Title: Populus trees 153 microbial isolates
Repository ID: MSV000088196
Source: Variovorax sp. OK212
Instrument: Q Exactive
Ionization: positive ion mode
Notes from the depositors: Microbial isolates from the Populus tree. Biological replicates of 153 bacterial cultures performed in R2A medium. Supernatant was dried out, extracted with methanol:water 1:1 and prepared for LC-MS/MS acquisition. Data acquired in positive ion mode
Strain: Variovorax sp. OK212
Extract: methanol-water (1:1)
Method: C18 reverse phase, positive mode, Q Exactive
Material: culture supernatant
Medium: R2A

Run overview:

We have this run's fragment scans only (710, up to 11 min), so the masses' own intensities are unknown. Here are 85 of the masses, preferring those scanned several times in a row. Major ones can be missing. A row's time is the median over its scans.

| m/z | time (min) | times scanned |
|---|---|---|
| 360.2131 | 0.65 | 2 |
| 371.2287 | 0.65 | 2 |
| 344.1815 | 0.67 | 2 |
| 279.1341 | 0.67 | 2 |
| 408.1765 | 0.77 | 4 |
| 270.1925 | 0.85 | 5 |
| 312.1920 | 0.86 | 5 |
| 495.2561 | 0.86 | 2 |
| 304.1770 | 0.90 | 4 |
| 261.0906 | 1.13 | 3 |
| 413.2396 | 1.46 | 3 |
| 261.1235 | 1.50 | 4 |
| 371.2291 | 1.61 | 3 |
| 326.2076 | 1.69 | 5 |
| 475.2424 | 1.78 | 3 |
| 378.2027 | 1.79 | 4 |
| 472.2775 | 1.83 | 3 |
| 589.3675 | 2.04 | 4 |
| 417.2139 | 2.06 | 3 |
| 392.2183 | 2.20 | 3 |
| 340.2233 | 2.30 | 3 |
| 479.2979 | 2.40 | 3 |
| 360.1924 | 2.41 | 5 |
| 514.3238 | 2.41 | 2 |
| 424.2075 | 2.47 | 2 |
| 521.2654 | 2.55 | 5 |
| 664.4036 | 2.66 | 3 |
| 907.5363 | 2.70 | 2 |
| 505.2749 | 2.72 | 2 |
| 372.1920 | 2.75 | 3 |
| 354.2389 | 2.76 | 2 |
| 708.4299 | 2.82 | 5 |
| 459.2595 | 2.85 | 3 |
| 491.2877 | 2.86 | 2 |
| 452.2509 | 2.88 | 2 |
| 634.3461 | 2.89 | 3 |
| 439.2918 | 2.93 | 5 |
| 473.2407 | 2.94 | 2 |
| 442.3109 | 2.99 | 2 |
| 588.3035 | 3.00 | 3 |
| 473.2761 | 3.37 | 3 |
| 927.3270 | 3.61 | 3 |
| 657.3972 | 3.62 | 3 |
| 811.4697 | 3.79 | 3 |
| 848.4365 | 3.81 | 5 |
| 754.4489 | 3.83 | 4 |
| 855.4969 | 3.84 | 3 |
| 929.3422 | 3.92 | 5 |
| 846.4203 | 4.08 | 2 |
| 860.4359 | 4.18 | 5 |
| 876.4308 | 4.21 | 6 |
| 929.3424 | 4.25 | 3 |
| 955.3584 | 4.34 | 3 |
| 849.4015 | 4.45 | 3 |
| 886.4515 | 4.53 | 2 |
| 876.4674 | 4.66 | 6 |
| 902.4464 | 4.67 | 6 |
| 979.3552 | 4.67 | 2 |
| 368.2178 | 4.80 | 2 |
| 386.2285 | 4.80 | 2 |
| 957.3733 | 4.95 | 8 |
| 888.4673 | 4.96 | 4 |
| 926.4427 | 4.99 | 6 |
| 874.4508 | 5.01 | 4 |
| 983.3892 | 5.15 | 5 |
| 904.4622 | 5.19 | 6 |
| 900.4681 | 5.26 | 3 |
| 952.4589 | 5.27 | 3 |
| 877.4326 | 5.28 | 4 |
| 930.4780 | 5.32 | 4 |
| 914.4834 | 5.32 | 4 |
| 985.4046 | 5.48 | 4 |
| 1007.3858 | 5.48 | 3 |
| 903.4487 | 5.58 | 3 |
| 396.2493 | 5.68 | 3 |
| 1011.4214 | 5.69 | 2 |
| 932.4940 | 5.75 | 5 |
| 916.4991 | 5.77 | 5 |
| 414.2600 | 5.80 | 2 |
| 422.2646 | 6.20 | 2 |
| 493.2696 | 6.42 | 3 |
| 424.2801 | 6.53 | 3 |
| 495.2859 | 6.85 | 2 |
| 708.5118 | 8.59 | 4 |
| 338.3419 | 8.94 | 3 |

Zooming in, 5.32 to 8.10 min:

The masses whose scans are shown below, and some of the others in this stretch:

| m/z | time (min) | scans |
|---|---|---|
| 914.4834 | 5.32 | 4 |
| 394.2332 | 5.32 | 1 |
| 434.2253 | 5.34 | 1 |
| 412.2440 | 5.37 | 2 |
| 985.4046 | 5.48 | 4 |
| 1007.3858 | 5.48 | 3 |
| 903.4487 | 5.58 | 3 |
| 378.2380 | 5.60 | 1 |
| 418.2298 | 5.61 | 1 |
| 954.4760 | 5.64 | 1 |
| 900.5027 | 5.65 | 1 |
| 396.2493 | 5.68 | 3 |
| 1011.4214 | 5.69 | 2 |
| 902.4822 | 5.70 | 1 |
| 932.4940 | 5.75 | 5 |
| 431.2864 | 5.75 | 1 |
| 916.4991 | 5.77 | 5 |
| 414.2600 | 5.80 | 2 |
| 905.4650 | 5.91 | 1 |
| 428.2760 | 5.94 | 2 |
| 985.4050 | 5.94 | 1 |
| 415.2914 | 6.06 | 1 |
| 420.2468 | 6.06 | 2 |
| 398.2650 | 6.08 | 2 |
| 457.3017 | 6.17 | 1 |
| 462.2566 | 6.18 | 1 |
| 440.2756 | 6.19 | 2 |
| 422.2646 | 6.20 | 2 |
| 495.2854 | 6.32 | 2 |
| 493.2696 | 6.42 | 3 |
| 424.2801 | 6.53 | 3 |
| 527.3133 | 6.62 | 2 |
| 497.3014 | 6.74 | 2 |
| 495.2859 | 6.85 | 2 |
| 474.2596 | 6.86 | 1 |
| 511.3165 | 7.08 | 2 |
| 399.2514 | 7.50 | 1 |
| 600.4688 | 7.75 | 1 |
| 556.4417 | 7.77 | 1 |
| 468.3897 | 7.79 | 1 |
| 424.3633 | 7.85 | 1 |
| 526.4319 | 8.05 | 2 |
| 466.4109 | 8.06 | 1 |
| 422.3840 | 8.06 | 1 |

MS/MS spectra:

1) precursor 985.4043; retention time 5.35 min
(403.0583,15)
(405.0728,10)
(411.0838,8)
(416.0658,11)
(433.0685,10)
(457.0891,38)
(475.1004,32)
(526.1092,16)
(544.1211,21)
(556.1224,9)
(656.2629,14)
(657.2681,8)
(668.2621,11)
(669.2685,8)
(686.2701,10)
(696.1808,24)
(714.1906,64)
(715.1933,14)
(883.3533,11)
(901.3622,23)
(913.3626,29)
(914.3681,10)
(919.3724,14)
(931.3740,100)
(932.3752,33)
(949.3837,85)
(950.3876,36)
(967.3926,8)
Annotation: Precursor loses 2 H2O to 949.3837, 3 H2O to 931.3740.

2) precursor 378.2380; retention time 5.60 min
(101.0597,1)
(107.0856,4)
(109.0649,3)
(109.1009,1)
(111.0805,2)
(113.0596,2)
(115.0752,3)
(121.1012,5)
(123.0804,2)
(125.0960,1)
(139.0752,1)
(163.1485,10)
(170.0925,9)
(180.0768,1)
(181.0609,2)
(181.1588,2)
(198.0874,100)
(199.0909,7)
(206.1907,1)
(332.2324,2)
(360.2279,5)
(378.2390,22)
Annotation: Tentative composition C20H32N3O4+. Another ion of the same compound would help confirm this.
Peaks: 107.0856 C8H11+; 121.1012 C9H13+; 163.1485 C12H19+; 170.0925 C7H12N3O2+; 198.0874 C8H12N3O3+; 360.2279 C20H30N3O3+; 378.2390 C20H32N3O4+ precursor

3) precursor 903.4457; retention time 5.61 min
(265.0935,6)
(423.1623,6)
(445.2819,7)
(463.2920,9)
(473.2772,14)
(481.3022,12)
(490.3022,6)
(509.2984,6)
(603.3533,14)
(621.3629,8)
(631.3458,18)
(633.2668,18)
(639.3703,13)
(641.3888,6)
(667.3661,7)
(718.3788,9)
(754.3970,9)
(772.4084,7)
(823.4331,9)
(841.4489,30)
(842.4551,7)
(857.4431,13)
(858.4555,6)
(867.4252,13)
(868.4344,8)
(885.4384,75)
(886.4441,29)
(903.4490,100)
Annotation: Precursor loses 2 H2O to 867.4252, CH2O2 to 857.4431.

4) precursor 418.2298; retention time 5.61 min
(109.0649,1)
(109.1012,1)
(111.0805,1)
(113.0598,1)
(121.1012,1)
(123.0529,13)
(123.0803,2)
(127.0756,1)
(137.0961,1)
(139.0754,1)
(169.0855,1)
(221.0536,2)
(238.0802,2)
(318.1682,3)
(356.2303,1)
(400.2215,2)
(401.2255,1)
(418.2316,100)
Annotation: Tentative composition C20H33N3NaO5+. Another ion of the same compound would help confirm this.
Peaks: 109.0649 C7H9O+; 109.1012 C8H13+; 111.0805 C7H11O+; 113.0598 C6H9O2+; 123.0529 C4H8N2NaO+; 123.0803 C8H11O+; 127.0756 C7H11O2+; 137.0961 C9H13O+; 139.0754 C8H11O2+; 169.0855 C9H13O3+; 221.0536 C8H10N2NaO4+; 238.0802 C8H13N3NaO4+; 318.1682 C16H25NNaO4+; 356.2303 C19H31N3NaO2+; 400.2215 C20H31N3NaO4+; 418.2316 C20H33N3NaO5+ precursor

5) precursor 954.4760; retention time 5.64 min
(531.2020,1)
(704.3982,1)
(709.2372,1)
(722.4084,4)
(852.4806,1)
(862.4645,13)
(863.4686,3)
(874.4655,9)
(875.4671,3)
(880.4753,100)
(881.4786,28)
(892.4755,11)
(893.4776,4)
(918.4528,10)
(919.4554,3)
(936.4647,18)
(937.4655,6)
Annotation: Precursor loses H2O to 936.4647, C2H2O3 to 880.4753.

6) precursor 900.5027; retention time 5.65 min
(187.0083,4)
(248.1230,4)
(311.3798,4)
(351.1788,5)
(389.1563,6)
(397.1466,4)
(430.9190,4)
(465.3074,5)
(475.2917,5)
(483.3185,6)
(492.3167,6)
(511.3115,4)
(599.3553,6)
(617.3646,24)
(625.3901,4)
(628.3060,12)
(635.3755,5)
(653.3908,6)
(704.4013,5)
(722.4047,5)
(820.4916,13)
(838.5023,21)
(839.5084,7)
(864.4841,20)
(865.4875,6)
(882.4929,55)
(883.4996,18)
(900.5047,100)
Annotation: Precursor loses H2O to 882.4929, 2 H2O to 864.4841.

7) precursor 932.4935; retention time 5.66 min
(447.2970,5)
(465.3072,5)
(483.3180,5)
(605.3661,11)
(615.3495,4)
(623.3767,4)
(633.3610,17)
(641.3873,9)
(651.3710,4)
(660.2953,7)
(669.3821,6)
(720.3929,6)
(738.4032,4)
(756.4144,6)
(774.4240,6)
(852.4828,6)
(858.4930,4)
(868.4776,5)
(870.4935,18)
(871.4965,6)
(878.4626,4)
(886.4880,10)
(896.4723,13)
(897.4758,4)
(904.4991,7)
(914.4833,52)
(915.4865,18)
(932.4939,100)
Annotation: Precursor loses H2O to 914.4833, CO to 904.4991, 2 H2O to 896.4723, CH2O2 to 886.4880.

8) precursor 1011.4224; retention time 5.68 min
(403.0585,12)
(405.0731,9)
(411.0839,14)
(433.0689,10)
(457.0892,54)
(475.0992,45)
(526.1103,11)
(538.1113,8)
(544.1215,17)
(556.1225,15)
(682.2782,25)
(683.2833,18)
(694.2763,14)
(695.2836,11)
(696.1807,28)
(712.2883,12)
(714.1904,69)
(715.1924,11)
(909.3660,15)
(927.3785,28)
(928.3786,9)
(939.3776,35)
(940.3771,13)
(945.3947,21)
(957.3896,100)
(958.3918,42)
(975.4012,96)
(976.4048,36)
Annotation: Precursor loses 2 H2O to 975.4012, 3 H2O to 957.3896.

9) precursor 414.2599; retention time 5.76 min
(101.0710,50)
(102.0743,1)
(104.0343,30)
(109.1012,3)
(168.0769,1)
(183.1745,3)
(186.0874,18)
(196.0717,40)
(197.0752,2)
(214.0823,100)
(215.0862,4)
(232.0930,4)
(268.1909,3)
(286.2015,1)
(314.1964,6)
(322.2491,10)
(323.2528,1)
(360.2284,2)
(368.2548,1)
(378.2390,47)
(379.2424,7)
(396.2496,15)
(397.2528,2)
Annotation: Ion C20H36N3O6+, likely [M+H]+ of C20H35N3O6; structure open.
Peaks: 101.0710 C4H9N2O+; 104.0343 C3H6NO3+; 186.0874 C7H12N3O3+; 196.0717 C8H10N3O3+; 214.0823 C8H12N3O4+; 232.0930 C8H14N3O5+; 314.1964 C16H28NO5+; 322.2491 C18H32N3O2+; 378.2390 C20H32N3O4+; 396.2496 C20H34N3O5+

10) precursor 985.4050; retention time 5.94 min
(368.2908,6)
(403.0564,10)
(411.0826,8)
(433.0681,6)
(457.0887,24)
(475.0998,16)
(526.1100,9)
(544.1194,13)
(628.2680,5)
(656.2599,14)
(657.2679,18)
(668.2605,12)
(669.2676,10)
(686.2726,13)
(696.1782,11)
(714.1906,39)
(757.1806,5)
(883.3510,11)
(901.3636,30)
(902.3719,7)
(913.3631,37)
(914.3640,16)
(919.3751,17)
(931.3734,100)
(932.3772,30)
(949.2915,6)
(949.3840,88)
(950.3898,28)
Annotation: Precursor loses 2 H2O to 949.3840, 3 H2O to 931.3734.

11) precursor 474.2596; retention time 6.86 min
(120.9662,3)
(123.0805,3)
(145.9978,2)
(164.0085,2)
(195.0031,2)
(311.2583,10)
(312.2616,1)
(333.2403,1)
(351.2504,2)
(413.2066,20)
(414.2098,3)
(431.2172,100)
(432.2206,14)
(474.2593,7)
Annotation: Tentatively the lipid LPE 16:1 (C21H42NO7P, [M+Na]+).
Peaks: 311.2583 C19H35O3+; 413.2066 C19H35NaO6P+; 431.2172 C19H37NaO7P+; 474.2593 C21H42NNaO7P+ precursor

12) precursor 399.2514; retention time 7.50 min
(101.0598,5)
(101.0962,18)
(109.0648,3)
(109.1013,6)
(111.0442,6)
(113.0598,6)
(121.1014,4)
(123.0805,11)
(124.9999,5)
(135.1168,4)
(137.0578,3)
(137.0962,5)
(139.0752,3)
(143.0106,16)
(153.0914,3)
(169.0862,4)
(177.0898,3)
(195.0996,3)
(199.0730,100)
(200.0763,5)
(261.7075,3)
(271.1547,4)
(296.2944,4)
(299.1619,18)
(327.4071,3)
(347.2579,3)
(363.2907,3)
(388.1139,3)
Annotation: Likely Tri(butoxyethyl)phosphate, CCCCOCCOP(=O)(OCCOCCCC)OCCOCCCC (C18H39O7P, [M+H]+). Class: Organic phosphoric acids and derivatives.
Structure candidates for C18H39O7P [M+H]+, most likely first: Tri(butoxyethyl)phosphate, CCCCOCCOP(=O)(OCCOCCCC)OCCOCCCC, p=0.89; none of these, p=0.11
Peaks: 101.0598 C5H9O2+; 101.0962 C6H13O+; 109.1013 C8H13+; 111.0442 C6H7O2+; 113.0598 C6H9O2+; 121.1014 C9H13+; 123.0805 C8H11O+; 124.9999 C2H6O4P+; 135.1168 C10H15+; 137.0962 C9H13O+; 143.0106 C2H8O5P+; 199.0730 C6H16O5P+; 299.1619 C12H28O6P+

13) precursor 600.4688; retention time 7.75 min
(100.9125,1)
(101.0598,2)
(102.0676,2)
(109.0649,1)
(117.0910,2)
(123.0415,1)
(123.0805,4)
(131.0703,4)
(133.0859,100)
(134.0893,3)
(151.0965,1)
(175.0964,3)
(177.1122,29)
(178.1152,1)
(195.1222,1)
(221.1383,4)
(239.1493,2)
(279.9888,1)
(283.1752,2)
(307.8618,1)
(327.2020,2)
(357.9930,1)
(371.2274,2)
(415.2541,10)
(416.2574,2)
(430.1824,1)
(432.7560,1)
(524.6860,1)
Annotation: Likely Polidocanol, CCCCCCCCCCCCOCCOCCOCCOCCOCCOCCOCCOCCOCCO or a close isomer (C30H62O10, [M+NH4]+). Class: Organooxygen compounds.
Peaks: 123.0805 C8H11O+; 133.0859 C6H13O3+; 177.1122 C8H17O4+; 415.2541 C18H39O10+

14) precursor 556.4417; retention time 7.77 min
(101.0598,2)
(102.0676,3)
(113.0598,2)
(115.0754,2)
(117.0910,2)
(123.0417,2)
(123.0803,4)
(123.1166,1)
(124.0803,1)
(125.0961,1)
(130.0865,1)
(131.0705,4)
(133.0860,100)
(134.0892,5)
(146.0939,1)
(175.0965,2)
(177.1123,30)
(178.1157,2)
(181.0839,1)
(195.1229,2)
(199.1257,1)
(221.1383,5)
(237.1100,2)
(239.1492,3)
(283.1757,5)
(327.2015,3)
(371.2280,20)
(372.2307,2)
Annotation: Tentatively Octaethylene glycol monododecyl ether, CCCCCCCCCCCCOCCOCCOCCOCCOCCOCCOCCOCCO or a related isomer (C28H58O9, [M+NH4]+). Class: Organooxygen compounds.
Peaks: 131.0705 C6H11O3+; 133.0860 C6H13O3+; 177.1123 C8H17O4+; 221.1383 C10H21O5+; 283.1757 C12H27O7+; 371.2280 C16H35O9+

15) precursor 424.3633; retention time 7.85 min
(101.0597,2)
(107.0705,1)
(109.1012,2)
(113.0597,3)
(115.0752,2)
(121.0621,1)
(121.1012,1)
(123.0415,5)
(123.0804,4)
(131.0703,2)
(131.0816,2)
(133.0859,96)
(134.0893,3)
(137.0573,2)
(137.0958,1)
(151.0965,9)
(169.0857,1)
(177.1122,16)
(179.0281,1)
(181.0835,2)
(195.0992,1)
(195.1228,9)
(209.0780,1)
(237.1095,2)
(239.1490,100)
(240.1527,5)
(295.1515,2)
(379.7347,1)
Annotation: Likely Laureth-5, CCCCCCCCCCCCOCCOCCOCCOCCOCCO or a close isomer (C22H46O6, [M+NH4]+). Class: Organooxygen compounds.
Structure candidates for C22H46O6 [M+NH4]+, most likely first: Laureth-5, CCCCCCCCCCCCOCCOCCOCCOCCOCCO, p=0.44; CCCCCCCCCCC(C)OCCOCCOCCOCCOCCO, p=0.17; CCCCCCCCCC(CC)OCCOCCOCCOCCOCCO, p=0.04; CCCCCCCC(CCCC)OCCOCCOCCOCCOCCO, p=0.03; none of these, p=0.32
Peaks: 151.0965 C6H15O4+; 195.1228 C8H19O5+; 239.1490 C10H23O6+

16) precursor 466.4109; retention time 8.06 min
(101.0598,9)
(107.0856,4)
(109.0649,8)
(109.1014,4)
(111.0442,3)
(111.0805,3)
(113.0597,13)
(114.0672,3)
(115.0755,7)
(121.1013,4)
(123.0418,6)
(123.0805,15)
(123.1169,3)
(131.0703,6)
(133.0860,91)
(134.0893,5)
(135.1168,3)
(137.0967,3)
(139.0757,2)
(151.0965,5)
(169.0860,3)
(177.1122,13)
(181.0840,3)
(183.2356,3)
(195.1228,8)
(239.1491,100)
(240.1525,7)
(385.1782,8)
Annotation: Tentative composition C25H56NO6+.
Structure candidates for C25H52O6 [M+NH4]+, most likely first: CCCCCCCCCCCCCCCOCCOCCOCCOCCOCCO, p=0.22; CCCCCCCCCCCCCC(C)OCCOCCOCCOCCOCCO (in silico), p=0.03; none of these, p=0.75
Peaks: 101.0598 C5H9O2+; 109.0649 C7H9O+; 113.0597 C6H9O2+; 115.0755 C6H11O2+; 123.0805 C8H11O+; 131.0703 C6H11O3+; 151.0965 C6H15O4+; 195.1228 C8H19O5+; 239.1491 C10H23O6+

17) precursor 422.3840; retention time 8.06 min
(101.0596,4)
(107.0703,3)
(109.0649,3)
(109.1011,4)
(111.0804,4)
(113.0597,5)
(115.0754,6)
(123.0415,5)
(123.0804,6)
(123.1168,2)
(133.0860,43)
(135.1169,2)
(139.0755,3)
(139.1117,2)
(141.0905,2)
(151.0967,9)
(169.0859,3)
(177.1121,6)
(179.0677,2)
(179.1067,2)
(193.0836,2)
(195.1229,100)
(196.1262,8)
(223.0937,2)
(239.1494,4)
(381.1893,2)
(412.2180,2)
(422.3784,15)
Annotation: Ion C23H52NO5+, likely [M+NH4]+ of C23H48O5; structure open.
Structure candidates for C23H48O5 [M+NH4]+, most likely first: 2-[2-[2-(2-pentadecoxyethoxy)ethoxy]ethoxy]ethanol, CCCCCCCCCCCCCCCOCCOCCOCCOCCO, p=0.48; none of these, p=0.52
Peaks: 109.1011 C8H13+; 113.0597 C6H9O2+; 115.0754 C6H11O2+; 123.0804 C8H11O+; 151.0967 C6H15O4+; 195.1229 C8H19O5+

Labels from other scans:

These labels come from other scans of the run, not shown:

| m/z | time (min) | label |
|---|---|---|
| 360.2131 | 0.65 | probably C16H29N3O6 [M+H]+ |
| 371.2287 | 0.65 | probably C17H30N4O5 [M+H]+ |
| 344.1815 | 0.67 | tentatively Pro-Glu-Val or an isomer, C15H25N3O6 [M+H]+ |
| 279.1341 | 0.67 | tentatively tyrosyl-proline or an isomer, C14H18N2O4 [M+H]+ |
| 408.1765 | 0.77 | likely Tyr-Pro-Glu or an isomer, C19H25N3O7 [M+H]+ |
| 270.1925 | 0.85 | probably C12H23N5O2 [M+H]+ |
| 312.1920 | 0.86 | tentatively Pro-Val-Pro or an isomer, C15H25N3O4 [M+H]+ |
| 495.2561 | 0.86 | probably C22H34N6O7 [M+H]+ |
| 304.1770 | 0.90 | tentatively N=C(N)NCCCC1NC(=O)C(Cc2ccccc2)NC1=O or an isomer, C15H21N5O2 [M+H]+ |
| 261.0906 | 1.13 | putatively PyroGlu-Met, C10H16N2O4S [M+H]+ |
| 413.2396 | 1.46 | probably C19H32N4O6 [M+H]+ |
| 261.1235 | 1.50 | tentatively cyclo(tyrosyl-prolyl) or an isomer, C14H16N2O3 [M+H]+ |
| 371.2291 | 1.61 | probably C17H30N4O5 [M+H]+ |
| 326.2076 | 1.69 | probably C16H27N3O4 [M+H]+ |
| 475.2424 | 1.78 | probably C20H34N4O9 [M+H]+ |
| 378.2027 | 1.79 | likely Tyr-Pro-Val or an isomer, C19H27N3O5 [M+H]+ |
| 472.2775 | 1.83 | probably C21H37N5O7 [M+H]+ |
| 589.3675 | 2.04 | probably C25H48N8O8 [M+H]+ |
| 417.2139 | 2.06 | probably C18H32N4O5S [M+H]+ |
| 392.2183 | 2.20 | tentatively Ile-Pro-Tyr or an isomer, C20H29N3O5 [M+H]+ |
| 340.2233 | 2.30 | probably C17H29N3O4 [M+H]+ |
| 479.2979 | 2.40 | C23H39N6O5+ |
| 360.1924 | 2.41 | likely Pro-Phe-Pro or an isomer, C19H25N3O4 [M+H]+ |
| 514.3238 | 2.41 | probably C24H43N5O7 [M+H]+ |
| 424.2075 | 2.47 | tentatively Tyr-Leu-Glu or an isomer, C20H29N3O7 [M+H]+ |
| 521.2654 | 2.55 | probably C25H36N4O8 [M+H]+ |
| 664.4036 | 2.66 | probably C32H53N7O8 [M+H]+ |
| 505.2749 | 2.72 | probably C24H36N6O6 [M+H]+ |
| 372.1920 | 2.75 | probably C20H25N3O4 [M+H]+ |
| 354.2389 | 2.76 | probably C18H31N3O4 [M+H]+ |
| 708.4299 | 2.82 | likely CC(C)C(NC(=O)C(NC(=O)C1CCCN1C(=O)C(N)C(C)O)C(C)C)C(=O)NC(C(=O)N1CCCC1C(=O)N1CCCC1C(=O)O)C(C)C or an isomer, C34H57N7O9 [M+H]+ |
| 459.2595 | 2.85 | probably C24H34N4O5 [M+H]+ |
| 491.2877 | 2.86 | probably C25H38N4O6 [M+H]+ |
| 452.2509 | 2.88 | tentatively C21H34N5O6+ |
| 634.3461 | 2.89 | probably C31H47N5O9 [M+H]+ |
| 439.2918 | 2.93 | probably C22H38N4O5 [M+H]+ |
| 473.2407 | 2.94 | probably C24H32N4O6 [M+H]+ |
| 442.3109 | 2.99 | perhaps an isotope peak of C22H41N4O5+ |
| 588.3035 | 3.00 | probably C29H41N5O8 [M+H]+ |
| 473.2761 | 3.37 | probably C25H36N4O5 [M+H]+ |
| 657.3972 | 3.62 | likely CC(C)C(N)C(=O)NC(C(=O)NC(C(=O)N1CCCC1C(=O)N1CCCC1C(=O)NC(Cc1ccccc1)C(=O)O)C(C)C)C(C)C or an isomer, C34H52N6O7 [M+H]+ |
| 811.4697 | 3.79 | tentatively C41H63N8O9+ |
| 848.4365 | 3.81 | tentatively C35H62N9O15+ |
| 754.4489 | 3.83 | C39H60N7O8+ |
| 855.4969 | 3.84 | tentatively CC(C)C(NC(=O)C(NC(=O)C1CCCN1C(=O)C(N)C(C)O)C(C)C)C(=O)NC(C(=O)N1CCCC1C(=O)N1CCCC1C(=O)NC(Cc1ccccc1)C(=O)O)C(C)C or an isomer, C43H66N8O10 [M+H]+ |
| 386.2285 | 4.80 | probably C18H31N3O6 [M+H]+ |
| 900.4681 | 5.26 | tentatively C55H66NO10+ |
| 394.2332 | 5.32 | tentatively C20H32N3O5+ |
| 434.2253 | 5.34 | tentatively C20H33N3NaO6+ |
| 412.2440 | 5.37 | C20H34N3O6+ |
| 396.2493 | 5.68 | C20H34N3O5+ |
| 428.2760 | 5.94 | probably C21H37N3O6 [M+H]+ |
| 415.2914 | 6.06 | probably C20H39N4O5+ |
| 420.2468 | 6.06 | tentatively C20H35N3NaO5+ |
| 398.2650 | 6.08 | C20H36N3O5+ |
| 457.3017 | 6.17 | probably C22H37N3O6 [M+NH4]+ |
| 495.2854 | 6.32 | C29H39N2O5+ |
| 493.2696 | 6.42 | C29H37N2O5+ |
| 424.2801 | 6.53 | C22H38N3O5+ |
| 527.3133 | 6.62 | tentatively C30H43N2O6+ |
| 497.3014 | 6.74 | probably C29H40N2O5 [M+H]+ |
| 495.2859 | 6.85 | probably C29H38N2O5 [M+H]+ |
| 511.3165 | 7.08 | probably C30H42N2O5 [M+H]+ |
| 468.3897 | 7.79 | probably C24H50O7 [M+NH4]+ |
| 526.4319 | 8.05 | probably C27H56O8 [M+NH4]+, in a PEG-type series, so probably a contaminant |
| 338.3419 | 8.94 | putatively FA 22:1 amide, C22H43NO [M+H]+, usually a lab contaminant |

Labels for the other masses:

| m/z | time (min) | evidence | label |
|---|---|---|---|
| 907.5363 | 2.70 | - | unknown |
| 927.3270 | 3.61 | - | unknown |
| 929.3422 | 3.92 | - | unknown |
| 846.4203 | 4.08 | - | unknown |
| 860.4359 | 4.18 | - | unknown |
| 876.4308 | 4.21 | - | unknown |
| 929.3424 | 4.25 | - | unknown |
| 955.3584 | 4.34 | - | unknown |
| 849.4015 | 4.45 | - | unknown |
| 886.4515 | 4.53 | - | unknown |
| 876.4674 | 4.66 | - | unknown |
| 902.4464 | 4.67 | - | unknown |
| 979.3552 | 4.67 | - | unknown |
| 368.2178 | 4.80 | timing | probably [M+H-H2O]+ of the molecule that gives 386.2285 (C18H31N3O6) |
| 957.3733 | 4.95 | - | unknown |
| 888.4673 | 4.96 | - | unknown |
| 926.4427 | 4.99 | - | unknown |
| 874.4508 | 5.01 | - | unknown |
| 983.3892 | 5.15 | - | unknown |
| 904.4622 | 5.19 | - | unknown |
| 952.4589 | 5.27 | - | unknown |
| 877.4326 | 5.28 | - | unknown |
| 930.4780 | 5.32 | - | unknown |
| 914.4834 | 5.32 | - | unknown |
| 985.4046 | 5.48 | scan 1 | unknown |
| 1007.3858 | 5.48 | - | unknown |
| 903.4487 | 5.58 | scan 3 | unknown |
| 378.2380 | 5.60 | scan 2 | tentatively C20H32N3O4+ |
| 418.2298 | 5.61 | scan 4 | tentatively C20H33N3NaO5+ |
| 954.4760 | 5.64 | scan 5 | unknown |
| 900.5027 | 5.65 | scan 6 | unknown |
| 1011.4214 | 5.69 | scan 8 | unknown |
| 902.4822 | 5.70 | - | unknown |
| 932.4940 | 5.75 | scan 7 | unknown |
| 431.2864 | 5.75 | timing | probably [M+NH4]+ of the molecule that gives 414.2600 (C20H35N3O6) |
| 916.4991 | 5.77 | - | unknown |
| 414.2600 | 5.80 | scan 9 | probably C20H35N3O6 [M+H]+ |
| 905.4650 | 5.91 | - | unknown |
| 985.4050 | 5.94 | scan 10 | unknown |
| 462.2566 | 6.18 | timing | probably [M+Na]+ of the molecule that gives 457.3017 (C22H37N3O6) |
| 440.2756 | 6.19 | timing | probably [M+H]+ of the molecule that gives 457.3017 (C22H37N3O6) |
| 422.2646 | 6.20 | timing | probably [M+H-H2O]+ of the molecule that gives 457.3017 (C22H37N3O6) |
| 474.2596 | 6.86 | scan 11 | tentatively LPE 16:1, C21H42NO7P [M+Na]+ |
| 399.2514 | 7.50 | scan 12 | likely Tri(butoxyethyl)phosphate, C18H39O7P [M+H]+, usually a lab contaminant |
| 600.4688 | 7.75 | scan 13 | likely Polidocanol or an isomer, C30H62O10 [M+NH4]+, usually a lab contaminant |
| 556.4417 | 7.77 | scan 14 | tentatively Octaethylene glycol monododecyl ether or an isomer, C28H58O9 [M+NH4]+, usually a lab contaminant |
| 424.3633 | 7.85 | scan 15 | likely Laureth-5 or an isomer, C22H46O6 [M+NH4]+, usually a lab contaminant |
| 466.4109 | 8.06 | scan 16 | tentatively C25H56NO6+ |
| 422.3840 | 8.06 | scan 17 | probably C23H48O5 [M+NH4]+ |
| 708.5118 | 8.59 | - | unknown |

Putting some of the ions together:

- At 4.80 min, 2 masses probably come from one molecule, C18H31N3O6: 386.2285 [M+H]+ and 368.2178 [M+H-H2O]+.
- At 5.80 min, 2 masses probably come from one molecule, C20H35N3O6: 414.2600 [M+H]+ and 431.2864 [M+NH4]+.
- At 6.17 min, 4 masses probably come from one molecule, C22H37N3O6: 457.3017 [M+NH4]+, 440.2756 [M+H]+, 462.2566 [M+Na]+ and 422.2646 [M+H-H2O]+.